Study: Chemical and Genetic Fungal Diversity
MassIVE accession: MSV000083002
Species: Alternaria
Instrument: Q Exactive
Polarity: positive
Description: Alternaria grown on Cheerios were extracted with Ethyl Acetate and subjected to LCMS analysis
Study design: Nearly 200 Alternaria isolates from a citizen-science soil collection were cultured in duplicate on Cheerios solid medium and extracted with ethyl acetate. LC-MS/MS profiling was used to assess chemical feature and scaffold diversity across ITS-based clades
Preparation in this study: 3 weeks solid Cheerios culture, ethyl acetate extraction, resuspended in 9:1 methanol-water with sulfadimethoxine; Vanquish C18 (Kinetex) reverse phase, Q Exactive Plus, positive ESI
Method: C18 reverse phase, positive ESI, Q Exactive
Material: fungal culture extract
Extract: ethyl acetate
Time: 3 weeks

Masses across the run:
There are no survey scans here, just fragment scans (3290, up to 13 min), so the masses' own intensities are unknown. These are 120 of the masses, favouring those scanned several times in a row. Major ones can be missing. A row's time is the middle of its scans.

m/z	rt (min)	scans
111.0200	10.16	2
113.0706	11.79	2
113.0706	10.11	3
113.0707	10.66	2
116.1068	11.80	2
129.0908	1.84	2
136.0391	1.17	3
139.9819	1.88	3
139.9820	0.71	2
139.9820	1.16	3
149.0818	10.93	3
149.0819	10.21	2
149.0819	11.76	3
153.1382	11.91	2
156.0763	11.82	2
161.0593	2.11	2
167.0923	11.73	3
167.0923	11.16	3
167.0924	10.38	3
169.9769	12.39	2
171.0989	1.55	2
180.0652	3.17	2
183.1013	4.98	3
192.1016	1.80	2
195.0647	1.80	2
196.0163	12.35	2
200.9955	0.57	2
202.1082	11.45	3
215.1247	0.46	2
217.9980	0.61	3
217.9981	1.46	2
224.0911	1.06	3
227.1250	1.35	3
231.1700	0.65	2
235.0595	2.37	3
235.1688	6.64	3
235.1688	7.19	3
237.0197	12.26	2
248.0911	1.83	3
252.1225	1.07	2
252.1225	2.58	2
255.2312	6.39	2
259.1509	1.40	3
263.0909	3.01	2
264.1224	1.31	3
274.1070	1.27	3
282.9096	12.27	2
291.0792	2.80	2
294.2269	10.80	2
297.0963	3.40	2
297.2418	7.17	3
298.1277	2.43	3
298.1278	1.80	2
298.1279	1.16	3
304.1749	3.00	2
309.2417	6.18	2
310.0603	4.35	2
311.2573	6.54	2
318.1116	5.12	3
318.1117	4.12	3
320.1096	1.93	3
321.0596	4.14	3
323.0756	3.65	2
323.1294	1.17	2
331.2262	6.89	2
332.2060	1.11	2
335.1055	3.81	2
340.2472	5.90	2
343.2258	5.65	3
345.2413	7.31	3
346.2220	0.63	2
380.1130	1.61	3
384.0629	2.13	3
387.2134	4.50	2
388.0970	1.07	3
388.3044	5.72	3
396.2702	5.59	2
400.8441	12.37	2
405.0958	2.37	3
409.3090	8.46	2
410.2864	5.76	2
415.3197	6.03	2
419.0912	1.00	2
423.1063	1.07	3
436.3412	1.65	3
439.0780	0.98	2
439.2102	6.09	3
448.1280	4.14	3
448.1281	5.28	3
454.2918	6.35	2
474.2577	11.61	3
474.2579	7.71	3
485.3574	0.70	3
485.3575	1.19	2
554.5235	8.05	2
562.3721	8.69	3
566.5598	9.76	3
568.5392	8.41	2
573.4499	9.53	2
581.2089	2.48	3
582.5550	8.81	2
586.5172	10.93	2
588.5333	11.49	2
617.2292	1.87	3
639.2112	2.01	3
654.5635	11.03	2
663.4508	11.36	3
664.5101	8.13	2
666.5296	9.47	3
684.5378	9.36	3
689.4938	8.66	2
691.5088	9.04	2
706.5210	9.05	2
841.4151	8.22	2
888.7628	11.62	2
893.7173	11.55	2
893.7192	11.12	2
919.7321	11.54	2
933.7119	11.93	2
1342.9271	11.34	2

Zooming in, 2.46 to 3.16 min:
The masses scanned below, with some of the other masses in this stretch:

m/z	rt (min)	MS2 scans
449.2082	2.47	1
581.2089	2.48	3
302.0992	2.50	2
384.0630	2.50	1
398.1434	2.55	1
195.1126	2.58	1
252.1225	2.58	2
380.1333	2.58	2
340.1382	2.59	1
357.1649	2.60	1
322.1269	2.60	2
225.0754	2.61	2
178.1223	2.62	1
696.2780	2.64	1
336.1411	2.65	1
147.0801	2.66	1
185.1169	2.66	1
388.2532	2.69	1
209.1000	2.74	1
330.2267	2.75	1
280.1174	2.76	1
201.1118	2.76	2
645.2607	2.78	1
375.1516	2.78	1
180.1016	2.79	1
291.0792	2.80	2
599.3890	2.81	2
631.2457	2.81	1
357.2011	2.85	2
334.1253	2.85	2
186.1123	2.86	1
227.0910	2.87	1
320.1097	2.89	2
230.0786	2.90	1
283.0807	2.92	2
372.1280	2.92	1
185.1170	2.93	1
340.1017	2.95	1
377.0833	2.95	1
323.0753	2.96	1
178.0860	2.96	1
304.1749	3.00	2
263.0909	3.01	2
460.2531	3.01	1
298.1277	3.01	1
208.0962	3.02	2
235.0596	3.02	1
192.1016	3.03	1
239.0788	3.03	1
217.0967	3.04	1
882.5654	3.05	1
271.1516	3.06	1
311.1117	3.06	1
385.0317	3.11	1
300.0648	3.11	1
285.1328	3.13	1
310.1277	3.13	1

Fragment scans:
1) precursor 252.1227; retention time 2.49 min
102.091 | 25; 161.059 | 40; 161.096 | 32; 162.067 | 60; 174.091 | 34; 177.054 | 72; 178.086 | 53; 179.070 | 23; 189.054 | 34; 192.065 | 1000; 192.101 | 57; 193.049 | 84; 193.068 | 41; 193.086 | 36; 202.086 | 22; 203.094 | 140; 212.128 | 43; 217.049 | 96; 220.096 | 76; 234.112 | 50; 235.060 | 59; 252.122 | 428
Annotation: Composition C13H18NO4+; not identified further. Confidence 0.99.
Peak formulas, by exact mass: 252.122: C13H18NO4+ precursor | 234.112: C13H16NO3+ loss of H2O | 220.096: C12H14NO3+ loss of CH4O | 203.094: C12H13NO2+• | 193.049: C10H9O4+ loss of C3H9N | 192.101: C11H14NO2+ loss of C2H4O2 | 192.065: C10H10NO3+ loss of C3H8O | 178.086: C10H12NO2+ loss of C3H6O2 | 177.054: C10H9O3+ loss of C3H9NO | 161.059: C10H9O2+ loss of C3H9NO2

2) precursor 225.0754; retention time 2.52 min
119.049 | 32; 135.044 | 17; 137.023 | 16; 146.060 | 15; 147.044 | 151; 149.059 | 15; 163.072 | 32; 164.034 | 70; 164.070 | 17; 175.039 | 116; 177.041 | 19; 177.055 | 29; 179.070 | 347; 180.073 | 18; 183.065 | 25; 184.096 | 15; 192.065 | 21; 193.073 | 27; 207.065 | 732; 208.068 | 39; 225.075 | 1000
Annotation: Likely formula C11H12O5 ([M+H]+, ion C11H13O5+). Confidence 0.96.
Peak formulas, by exact mass: 225.075: C11H13O5+ precursor | 207.065: C11H11O4+ loss of H2O | 179.070: C10H11O3+ loss of CH2O2 | 177.055: C10H9O3+ loss of CH4O2 | 175.039: C10H7O3+ | 147.044: C9H7O2+ loss of C2H6O3 | 119.049: C8H7O+

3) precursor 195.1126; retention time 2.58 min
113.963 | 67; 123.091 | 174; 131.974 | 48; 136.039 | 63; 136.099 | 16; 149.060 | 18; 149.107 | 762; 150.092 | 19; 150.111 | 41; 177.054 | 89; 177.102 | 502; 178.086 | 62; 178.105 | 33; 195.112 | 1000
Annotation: Composition C10H15N2O2+; not identified further. Confidence 0.99.
Peak formulas, by exact mass: 195.112: C10H15N2O2+ precursor | 178.086: C10H12NO2+ loss of NH3 | 177.102: C10H13N2O+ loss of H2O | 149.107: C9H13N2+ loss of CH2O2 | 136.039: C7H6NO2+ loss of C3H9N | 123.091: C7H11N2+ loss of C3H4O2
Ranked candidates for C10H14N2O2 [M+H]+: 3-ethyl-4-(1H-imidazol-5-ylmethyl)oxolan-2-one, CCC1C(=O)OCC1Cc1cnc[nH]1 (11%) | Laccarin, CC(O)=C1C(O)=NC2C1=NCCC2C (7%) | 3-(4,5,6,7-tetrahydro-1H-benzimidazol-2-yl)propanoic acid, O=C(O)CCc1nc2c([nH]1)CCCC2 (4%) | none of these (78%)

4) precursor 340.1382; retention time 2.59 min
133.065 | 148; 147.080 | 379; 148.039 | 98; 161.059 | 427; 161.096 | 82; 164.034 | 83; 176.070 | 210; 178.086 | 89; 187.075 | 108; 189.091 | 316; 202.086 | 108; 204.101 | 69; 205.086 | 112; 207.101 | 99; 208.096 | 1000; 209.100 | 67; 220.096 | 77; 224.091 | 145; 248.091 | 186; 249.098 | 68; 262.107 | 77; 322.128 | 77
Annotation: Likely formula C16H21NO7 ([M+H]+, ion C16H22NO7+). Confidence 0.98.
Peak formulas, by exact mass: 322.128: C16H20NO6+ loss of H2O | 262.107: C14H16NO4+ loss of C2H6O3 | 248.091: C13H14NO4+ loss of C3H8O3 | 224.091: C11H14NO4+ | 220.096: C12H14NO3+ | 208.096: C11H14NO3+ | 207.101: C12H15O3+ | 205.086: C12H13O3+ | 204.101: C12H14NO2+ | 202.086: C12H12NO2+ | 189.091: C12H13O2+ | 187.075: C12H11O2+ | 178.086: C10H12NO2+ | 176.070: C10H10NO2+ | 164.034: C8H6NO3+ | 161.096: C11H13O+ | 161.059: C10H9O2+ | 148.039: C8H6NO2+ | 147.080: C10H11O+ | 133.065: C9H9O+

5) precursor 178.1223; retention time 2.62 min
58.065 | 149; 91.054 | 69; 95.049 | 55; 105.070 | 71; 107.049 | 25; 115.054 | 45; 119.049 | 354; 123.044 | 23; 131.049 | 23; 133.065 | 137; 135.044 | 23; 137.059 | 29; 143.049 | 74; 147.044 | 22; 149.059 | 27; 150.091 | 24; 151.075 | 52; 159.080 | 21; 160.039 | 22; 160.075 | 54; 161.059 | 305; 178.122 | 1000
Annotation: Composition C11H16NO+; not identified further. Confidence 0.96.
Peak formulas, by exact mass: 178.122: C11H16NO+ precursor | 150.091: C9H12NO+ loss of C2H4 | 133.065: C9H9O+ loss of C2H7N | 119.049: C8H7O+ loss of C3H9N | 115.054: C9H7+ | 107.049: C7H7O+ loss of C4H9N | 105.070: C8H9+ loss of C3H7NO | 95.049: C6H7O+ loss of C5H9N | 91.054: C7H7+ loss of C4H9NO | 58.065: C3H8N+
Ranked candidates for C11H16NO [M]+: (2-formylphenyl)methyl-trimethylazanium, C[N+](C)(C)Cc1ccccc1C=O (25%) | trimethyl(phenacyl)azanium, C[N+](C)(C)CC(=O)c1ccccc1 (4%) | (3-formylphenyl)methyl-trimethylazanium, C[N+](C)(C)Cc1cccc(C=O)c1 (3%) | none of these (68%)

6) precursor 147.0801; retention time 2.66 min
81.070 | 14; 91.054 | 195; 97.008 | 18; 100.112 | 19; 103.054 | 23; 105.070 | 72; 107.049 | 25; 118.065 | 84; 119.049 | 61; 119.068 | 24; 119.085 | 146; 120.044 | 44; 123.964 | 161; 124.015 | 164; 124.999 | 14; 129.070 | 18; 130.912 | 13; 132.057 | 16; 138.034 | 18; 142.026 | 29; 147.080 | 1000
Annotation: Composition C10H11O+; not identified further. This scan alone may not settle the call. Confidence 0.98.
Peak formulas, by exact mass: 147.080: C10H11O+ precursor | 129.070: C10H9+ loss of H2O | 119.085: C9H11+ loss of CO | 119.049: C8H7O+ loss of C2H4 | 107.049: C7H7O+ loss of C3H4 | 105.070: C8H9+ loss of C2H2O | 103.054: C8H7+ loss of C2H4O | 91.054: C7H7+ loss of C3H4O | 81.070: C6H9+ loss of C4H2O

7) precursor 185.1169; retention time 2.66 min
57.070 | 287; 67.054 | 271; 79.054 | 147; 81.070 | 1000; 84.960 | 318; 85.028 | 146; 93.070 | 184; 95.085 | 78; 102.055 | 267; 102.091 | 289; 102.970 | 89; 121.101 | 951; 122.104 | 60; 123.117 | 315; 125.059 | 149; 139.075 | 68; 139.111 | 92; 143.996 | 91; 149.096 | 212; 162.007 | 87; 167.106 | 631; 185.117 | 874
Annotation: Composition C10H17O3+; not identified further. Confidence 1.00.
Peak formulas, by exact mass: 185.117: C10H17O3+ precursor | 167.106: C10H15O2+ loss of H2O | 149.096: C10H13O+ loss of 2 H2O | 139.111: C9H15O+ loss of CH2O2 | 139.075: C8H11O2+ loss of C2H6O | 125.059: C7H9O2+ loss of C3H8O | 123.117: C9H15+ loss of CH2O3 | 95.085: C7H11+ loss of C3H6O3 | 93.070: C7H9+ loss of C3H8O3 | 85.028: C4H5O2+ | 81.070: C6H9+ | 79.054: C6H7+ | 67.054: C5H7+ | 57.070: C4H9+

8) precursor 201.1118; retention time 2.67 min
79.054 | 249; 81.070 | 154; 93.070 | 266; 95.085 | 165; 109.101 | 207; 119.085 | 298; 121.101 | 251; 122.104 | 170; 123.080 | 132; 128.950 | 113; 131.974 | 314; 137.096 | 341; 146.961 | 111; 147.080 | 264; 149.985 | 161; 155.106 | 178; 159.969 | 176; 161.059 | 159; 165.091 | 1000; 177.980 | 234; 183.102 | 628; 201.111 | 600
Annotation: Tentative composition C10H17O4+. Confidence 0.81.
Peak formulas, by exact mass: 201.111: C10H17O4+ precursor | 183.102: C10H15O3+ loss of H2O | 165.091: C10H13O2+ loss of 2 H2O | 155.106: C9H15O2+ loss of CH2O2 | 147.080: C10H11O+ loss of 3 H2O | 137.096: C9H13O+ loss of CH2O2 + H2O | 123.080: C8H11O+ loss of C2H6O3 | 119.085: C9H11+ | 109.101: C8H13+ loss of C2H4O4 | 95.085: C7H11+ | 93.070: C7H9+ | 81.070: C6H9+ | 79.054: C6H7+

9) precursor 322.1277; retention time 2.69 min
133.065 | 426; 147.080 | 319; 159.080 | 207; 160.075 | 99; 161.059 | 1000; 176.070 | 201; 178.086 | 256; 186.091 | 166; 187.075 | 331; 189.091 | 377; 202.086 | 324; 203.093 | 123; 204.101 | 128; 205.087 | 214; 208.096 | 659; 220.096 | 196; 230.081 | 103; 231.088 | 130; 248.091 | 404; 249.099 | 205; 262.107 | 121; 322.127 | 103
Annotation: Comes out with scan 4, and the two masses fit one molecule, C16H21NO7, as [M+H]+ there and [M+H-H2O]+ here. The ion is then C16H20NO6+.
Peak formulas, by exact mass: 322.127: C16H20NO6+ precursor | 262.107: C14H16NO4+ loss of C2H4O2 | 249.099: C13H15NO4+• | 248.091: C13H14NO4+ loss of C3H6O2 | 231.088: C13H13NO3+• | 230.081: C13H12NO3+ loss of C3H8O3 | 220.096: C12H14NO3+ | 208.096: C11H14NO3+ | 204.101: C12H14NO2+ | 203.093: C12H13NO2+• | 202.086: C12H12NO2+ | 189.091: C12H13O2+ | 187.075: C12H11O2+ | 186.091: C12H12NO+ | 178.086: C10H12NO2+ | 176.070: C10H10NO2+ | 161.059: C10H9O2+ | 160.075: C10H10NO+ | 159.080: C11H11O+ | 147.080: C10H11O+ | 133.065: C9H9O+

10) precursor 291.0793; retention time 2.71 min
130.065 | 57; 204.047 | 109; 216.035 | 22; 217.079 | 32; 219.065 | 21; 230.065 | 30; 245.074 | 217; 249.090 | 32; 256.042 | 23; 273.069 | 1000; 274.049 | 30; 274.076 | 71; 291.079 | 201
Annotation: Composition C14H15N2O3S+; not identified further. Confidence 0.95.
Peak formulas, by exact mass: 291.079: C14H15N2O3S+ precursor | 273.069: C14H13N2O2S+ loss of H2O | 245.074: C13H13N2OS+ loss of CH2O2 | 204.047: C11H10NOS+ loss of C3H5NO2 | 130.065: C9H8N+

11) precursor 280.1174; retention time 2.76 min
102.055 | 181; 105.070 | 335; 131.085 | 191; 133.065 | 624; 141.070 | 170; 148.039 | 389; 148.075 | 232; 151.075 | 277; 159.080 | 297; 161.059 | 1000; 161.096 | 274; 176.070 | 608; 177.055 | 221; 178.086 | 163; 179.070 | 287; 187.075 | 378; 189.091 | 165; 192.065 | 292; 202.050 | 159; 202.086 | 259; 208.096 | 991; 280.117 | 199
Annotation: Composition C14H18NO5+; not identified further. Confidence 0.99.
Peak formulas, by exact mass: 280.117: C14H18NO5+ precursor | 208.096: C11H14NO3+ loss of C3H4O2 | 202.086: C12H12NO2+ loss of C2H6O3 | 202.050: C11H8NO3+ | 192.065: C10H10NO3+ loss of C4H8O2 | 189.091: C12H13O2+ loss of C2H5NO3 | 187.075: C12H11O2+ loss of C2H7NO3 | 179.070: C10H11O3+ | 178.086: C10H12NO2+ | 177.055: C10H9O3+ | 176.070: C10H10NO2+ | 161.096: C11H13O+ | 161.059: C10H9O2+ | 159.080: C11H11O+ | 151.075: C9H11O2+ | 148.075: C9H10NO+ | 148.039: C8H6NO2+ | 141.070: C11H9+ | 133.065: C9H9O+ | 131.085: C10H11+ | 105.070: C8H9+ | 102.055: C4H8NO2+

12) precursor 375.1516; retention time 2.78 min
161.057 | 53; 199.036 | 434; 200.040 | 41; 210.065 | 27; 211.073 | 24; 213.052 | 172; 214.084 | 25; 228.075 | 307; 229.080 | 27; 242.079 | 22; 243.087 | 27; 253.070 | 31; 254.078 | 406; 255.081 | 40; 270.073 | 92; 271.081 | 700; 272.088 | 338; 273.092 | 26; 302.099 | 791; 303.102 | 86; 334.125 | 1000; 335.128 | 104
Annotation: Tentative composition C17H24N2NaO6+. Another ion of the same compound would help confirm this. Confidence 0.73.
Peak formulas, by exact mass: 334.125: C15H21NNaO6+ loss of C2H3N | 302.099: C14H17NNaO5+ loss of C3H7NO | 272.088: C13H15NNaO4+ | 271.081: C13H14NNaO4+• | 270.073: C13H13NNaO4+ | 254.078: C13H13NNaO3+ | 228.075: C12H13NaO3+• | 213.052: C11H10NaO3+ | 199.036: C10H8NaO3+ | 161.057: C8H10NaO2+

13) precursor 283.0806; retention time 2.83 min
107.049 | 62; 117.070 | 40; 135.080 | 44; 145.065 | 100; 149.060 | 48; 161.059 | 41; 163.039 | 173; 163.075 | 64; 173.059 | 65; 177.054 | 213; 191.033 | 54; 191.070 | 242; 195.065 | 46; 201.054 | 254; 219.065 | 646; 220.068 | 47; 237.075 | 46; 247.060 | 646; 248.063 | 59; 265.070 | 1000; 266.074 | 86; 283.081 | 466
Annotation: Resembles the [M+H]+ spectrum of Dihydrocitrinone (Cc1c(O)c(C(=O)O)c(O)c2c1C(C)C(C)OC2=O, m/z 267.0863); the precursor differs by +O. 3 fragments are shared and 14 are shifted. Ion C13H15O7+, neutral C13H14O7. The scaffold is a hypothesis.
Peak formulas, by exact mass: 283.081: C13H15O7+ precursor | 265.070: C13H13O6+ loss of H2O | 247.060: C13H11O5+ loss of 2 H2O | 237.075: C12H13O5+ loss of CH2O2 | 219.065: C12H11O4+ loss of CH2O2 + H2O | 191.070: C11H11O3+ loss of C2H4O4 | 191.033: C10H7O4+ loss of C3H8O3 | 177.054: C10H9O3+ | 173.059: C11H9O2+ | 163.075: C10H11O2+ | 161.059: C10H9O2+ | 149.060: C9H9O2+ | 145.065: C10H9O+ | 135.080: C9H11O+ | 117.070: C9H9+ | 107.049: C7H7O+

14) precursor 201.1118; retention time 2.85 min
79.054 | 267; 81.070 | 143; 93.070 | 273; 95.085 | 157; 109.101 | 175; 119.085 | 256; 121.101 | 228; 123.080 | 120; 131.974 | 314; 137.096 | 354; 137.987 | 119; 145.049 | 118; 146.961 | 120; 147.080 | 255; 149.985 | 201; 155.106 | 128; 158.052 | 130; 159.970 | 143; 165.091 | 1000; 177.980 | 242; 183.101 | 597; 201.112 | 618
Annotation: Composition C10H17O4+; not identified further. Confidence 1.00.
Peak formulas, by exact mass: 201.112: C10H17O4+ precursor | 183.101: C10H15O3+ loss of H2O | 165.091: C10H13O2+ loss of 2 H2O | 155.106: C9H15O2+ loss of CH2O2 | 147.080: C10H11O+ loss of 3 H2O | 145.049: C6H9O4+ loss of C4H8 | 137.096: C9H13O+ loss of CH2O2 + H2O | 123.080: C8H11O+ loss of C2H6O3 | 119.085: C9H11+ | 109.101: C8H13+ loss of C2H4O4 | 95.085: C7H11+ | 93.070: C7H9+ | 81.070: C6H9+ | 79.054: C6H7+

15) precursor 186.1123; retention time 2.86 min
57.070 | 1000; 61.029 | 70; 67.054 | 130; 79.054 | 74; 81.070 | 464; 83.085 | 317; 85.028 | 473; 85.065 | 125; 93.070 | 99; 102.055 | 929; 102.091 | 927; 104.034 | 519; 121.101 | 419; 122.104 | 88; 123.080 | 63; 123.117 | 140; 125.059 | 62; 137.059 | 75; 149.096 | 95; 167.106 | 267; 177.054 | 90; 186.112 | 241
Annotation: Composition C9H16NO3+; not identified further. Confidence 0.93.
Peak formulas, by exact mass: 186.112: C9H16NO3+ precursor | 137.059: C8H9O2+ | 125.059: C7H9O2+ loss of C2H7NO | 123.080: C8H11O+ loss of CH5NO2 | 104.034: C3H6NO3+ loss of C6H10 | 102.091: C5H12NO+ loss of C4H4O2 | 102.055: C4H8NO2+ loss of C5H8O | 93.070: C7H9+ loss of C2H7NO3 | 85.065: C5H9O+ | 85.028: C4H5O2+ | 83.085: C6H11+ | 81.070: C6H9+ | 79.054: C6H7+ | 67.054: C5H7+ | 61.029: C2H5O2+ | 57.070: C4H9+

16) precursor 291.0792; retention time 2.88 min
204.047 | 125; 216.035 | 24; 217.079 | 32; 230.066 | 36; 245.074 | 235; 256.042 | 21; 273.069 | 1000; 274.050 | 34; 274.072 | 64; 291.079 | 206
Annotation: Composition C14H15N2O3S+; not identified further. Confidence 0.95.
Peak formulas, by exact mass: 291.079: C14H15N2O3S+ precursor | 273.069: C14H13N2O2S+ loss of H2O | 245.074: C13H13N2OS+ loss of CH2O2 | 204.047: C11H10NOS+ loss of C3H5NO2

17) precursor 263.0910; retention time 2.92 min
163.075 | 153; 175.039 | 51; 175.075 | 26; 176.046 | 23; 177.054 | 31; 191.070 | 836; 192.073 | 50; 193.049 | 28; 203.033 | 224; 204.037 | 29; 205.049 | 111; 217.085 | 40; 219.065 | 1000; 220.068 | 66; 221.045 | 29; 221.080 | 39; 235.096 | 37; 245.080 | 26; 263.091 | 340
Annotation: Composition C14H15O5+; not identified further. Confidence 1.00.
Peak formulas, by exact mass: 263.091: C14H15O5+ precursor | 219.065: C12H11O4+ loss of C2H4O | 205.049: C11H9O4+ loss of C3H6O | 203.033: C11H7O4+ loss of C3H8O | 191.070: C11H11O3+ loss of C3H4O2 | 175.039: C10H7O3+ loss of C4H8O2 | 163.075: C10H11O2+

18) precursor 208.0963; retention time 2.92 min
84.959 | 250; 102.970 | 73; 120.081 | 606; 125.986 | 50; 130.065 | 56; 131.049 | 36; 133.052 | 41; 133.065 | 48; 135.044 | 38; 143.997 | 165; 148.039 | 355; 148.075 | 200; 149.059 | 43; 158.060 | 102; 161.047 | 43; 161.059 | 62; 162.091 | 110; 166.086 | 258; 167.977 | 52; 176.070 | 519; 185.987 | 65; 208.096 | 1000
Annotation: Composition C11H14NO3+; not identified further. Confidence 0.99.
Peak formulas, by exact mass: 208.096: C11H14NO3+ precursor | 176.070: C10H10NO2+ loss of CH4O | 166.086: C9H12NO2+ loss of C2H2O | 162.091: C10H12NO+ loss of CH2O2 | 161.059: C10H9O2+ loss of CH5NO | 158.060: C10H8NO+ | 149.059: C9H9O2+ loss of C2H5NO | 148.075: C9H10NO+ loss of C2H4O2 | 148.039: C8H6NO2+ loss of C3H8O | 135.044: C8H7O2+ loss of C3H7NO | 133.065: C9H9O+ loss of C2H5NO2 | 131.049: C9H7O+ loss of C2H7NO2 | 130.065: C9H8N+ loss of C2H6O3 | 120.081: C8H10N+ loss of C3H4O3

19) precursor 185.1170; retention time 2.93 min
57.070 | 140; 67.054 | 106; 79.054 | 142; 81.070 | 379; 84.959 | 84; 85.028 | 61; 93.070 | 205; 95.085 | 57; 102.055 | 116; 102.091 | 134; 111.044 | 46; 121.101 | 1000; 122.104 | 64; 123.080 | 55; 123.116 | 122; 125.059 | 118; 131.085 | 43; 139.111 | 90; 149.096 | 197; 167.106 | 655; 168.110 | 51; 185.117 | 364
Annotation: Likely formula C10H16O3 ([M+H]+, ion C10H17O3+). Confidence 0.93.
Peak formulas, by exact mass: 185.117: C10H17O3+ precursor | 167.106: C10H15O2+ loss of H2O | 149.096: C10H13O+ loss of 2 H2O | 139.111: C9H15O+ loss of CH2O2 | 131.085: C10H11+ loss of 3 H2O | 125.059: C7H9O2+ loss of C3H8O | 123.116: C9H15+ loss of CH2O3 | 123.080: C8H11O+ loss of C2H6O2 | 111.044: C6H7O2+ loss of C4H10O | 95.085: C7H11+ loss of C3H6O3 | 93.070: C7H9+ loss of C3H8O3 | 85.028: C4H5O2+ | 81.070: C6H9+ | 79.054: C6H7+ | 67.054: C5H7+ | 57.070: C4H9+

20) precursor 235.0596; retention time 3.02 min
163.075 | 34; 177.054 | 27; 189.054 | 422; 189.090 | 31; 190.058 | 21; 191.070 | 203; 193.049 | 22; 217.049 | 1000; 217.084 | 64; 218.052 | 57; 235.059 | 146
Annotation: Likely formula C12H10O5 ([M+H]+, ion C12H11O5+). Confidence 0.94.
Peak formulas, by exact mass: 235.059: C12H11O5+ precursor | 217.049: C12H9O4+ loss of H2O | 191.070: C11H11O3+ loss of CO2 | 189.054: C11H9O3+ loss of CH2O2
Ranked candidates for C12H10O5 [M+H]+: Cc1cc(=O)c2c(CC(=O)O)cc(O)cc2o1 (12%) | Anhydrobrazilic Acid, COc1ccc2c(=O)c(CC(=O)O)coc2c1 (8%) | 6-acetyl-5,7-dihydroxy-2-methylchromen-4-one, CC(=O)c1c(O)cc2oc(C)cc(=O)c2c1O (4%) | none of these (76%)

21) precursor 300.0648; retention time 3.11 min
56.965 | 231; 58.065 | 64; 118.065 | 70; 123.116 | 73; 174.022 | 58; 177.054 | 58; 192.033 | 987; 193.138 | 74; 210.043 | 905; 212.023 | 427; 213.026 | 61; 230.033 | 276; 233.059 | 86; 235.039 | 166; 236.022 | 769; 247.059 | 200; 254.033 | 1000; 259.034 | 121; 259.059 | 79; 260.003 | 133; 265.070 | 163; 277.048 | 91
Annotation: Small ions: 118.065 C8H8N+, 58.065 C3H8N+.

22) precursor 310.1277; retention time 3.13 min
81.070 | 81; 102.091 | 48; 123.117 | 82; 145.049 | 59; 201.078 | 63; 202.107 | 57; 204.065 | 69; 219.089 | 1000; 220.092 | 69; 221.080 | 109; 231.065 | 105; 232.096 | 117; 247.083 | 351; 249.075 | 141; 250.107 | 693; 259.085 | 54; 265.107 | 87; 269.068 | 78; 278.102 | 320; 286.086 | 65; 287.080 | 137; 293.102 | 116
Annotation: Composition C15H20NO6+; not identified further. Confidence 0.99.
Peak formulas, by exact mass: 293.102: C15H17O6+ loss of NH3 | 278.102: C14H16NO5+ loss of CH4O | 265.107: C14H17O5+ loss of CH3NO | 250.107: C13H16NO4+ loss of C2H4O2 | 249.075: C13H13O5+ loss of C2H7NO | 247.083: C13H13NO4+• | 232.096: C13H14NO3+ loss of C2H6O3 | 231.065: C13H11O4+ | 221.080: C12H13O4+ loss of C3H7NO2 | 219.089: C12H13NO3+• | 204.065: C11H10NO3+ | 202.107: C9H16NO4+ | 145.049: C6H9O4+ | 123.117: C9H15+ | 102.091: C5H12NO+ | 81.070: C6H9+

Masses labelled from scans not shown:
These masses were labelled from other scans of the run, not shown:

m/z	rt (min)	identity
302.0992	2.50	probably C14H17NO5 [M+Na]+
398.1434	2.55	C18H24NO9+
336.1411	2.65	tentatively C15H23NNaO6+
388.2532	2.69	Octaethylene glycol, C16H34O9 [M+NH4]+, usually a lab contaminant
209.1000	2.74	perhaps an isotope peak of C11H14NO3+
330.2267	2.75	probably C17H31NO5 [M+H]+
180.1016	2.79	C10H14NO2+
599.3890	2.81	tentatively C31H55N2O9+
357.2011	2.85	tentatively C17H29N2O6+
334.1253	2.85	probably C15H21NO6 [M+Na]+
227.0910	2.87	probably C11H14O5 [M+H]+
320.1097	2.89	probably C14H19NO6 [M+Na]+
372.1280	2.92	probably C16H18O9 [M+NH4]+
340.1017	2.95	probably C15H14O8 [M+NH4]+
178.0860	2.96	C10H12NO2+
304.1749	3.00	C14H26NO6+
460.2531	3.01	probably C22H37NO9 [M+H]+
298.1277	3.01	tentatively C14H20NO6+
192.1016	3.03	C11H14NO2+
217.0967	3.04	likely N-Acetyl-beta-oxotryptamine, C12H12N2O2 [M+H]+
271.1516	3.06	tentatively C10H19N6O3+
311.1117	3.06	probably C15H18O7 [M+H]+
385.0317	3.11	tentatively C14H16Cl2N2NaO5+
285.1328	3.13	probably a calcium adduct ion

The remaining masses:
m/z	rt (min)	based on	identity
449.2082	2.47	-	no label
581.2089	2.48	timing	probably [2M+Na]+ of the molecule that gives 302.0992 (C14H17NO5)
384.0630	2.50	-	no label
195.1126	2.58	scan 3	C10H15N2O2+
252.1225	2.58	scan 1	C13H18NO4+
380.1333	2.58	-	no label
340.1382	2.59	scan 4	probably C16H21NO7 [M+H]+
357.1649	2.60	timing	probably [M+NH4]+ of the molecule that gives 340.1382 (C16H21NO7)
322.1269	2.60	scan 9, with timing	probably [M+H-H2O]+ of the molecule that gives 340.1382 (C16H21NO7)
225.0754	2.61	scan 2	probably C11H12O5 [M+H]+
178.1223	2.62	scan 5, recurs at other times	C11H16NO+ (perhaps background, or a peak's tail)
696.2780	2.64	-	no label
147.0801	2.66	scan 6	probably C10H11O+
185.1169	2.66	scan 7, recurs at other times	C10H17O3+ (perhaps background, or a peak's tail)
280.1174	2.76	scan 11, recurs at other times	C14H18NO5+ (perhaps background, or a peak's tail)
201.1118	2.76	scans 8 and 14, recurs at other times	tentatively C10H17O4+ (perhaps background, or a peak's tail)
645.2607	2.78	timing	probably [2M+Na]+ of the molecule that gives 334.1253 (C15H21NO6)
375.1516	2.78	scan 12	tentatively C17H24N2NaO6+
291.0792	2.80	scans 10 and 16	C14H15N2O3S+
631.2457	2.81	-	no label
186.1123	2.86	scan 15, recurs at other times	C9H16NO3+ (perhaps background, or a peak's tail)
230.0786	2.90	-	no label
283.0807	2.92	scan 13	probably C13H14O7 [M+H]+
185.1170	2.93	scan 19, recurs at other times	probably C10H16O3 [M+H]+ (perhaps background, or a peak's tail)
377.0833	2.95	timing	probably [M+Na]+ of the molecule that gives 372.1280 (C16H18O9)
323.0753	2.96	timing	probably [M+H]+ of the molecule that gives 340.1017 (C15H14O8)
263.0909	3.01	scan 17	C14H15O5+
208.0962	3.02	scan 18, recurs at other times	C11H14NO3+ (perhaps background, or a peak's tail)
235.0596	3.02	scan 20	probably C12H10O5 [M+H]+
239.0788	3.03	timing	probably [M+Na]+ of the molecule that gives 217.0967 (likely N-Acetyl-beta-oxotryptamine)
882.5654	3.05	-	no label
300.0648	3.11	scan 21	no label
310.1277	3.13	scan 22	C15H20NO6+

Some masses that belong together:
- At 2.50 min, 2 masses probably come from one molecule, C14H17NO5: 302.0992 [M+Na]+ and 581.2089 [2M+Na]+.
- At 2.59 min, 3 masses probably come from one molecule, C16H21NO7: 340.1382 [M+H]+, 357.1649 [M+NH4]+ and 322.1269 [M+H-H2O]+.
- At 2.85 min, 2 masses probably come from one molecule, C15H21NO6: 334.1253 [M+Na]+ and 645.2607 [2M+Na]+.
- At 2.92 min, 2 masses probably come from one molecule, C16H18O9: 372.1280 [M+NH4]+ and 377.0833 [M+Na]+.
- At 2.95 min, 2 masses probably come from one molecule, C15H14O8: 340.1017 [M+NH4]+ and 323.0753 [M+H]+.
- At 3.04 min, 2 masses probably come from one molecule, likely N-Acetyl-beta-oxotryptamine (C12H12N2O2): 217.0967 [M+H]+ and 239.0788 [M+Na]+.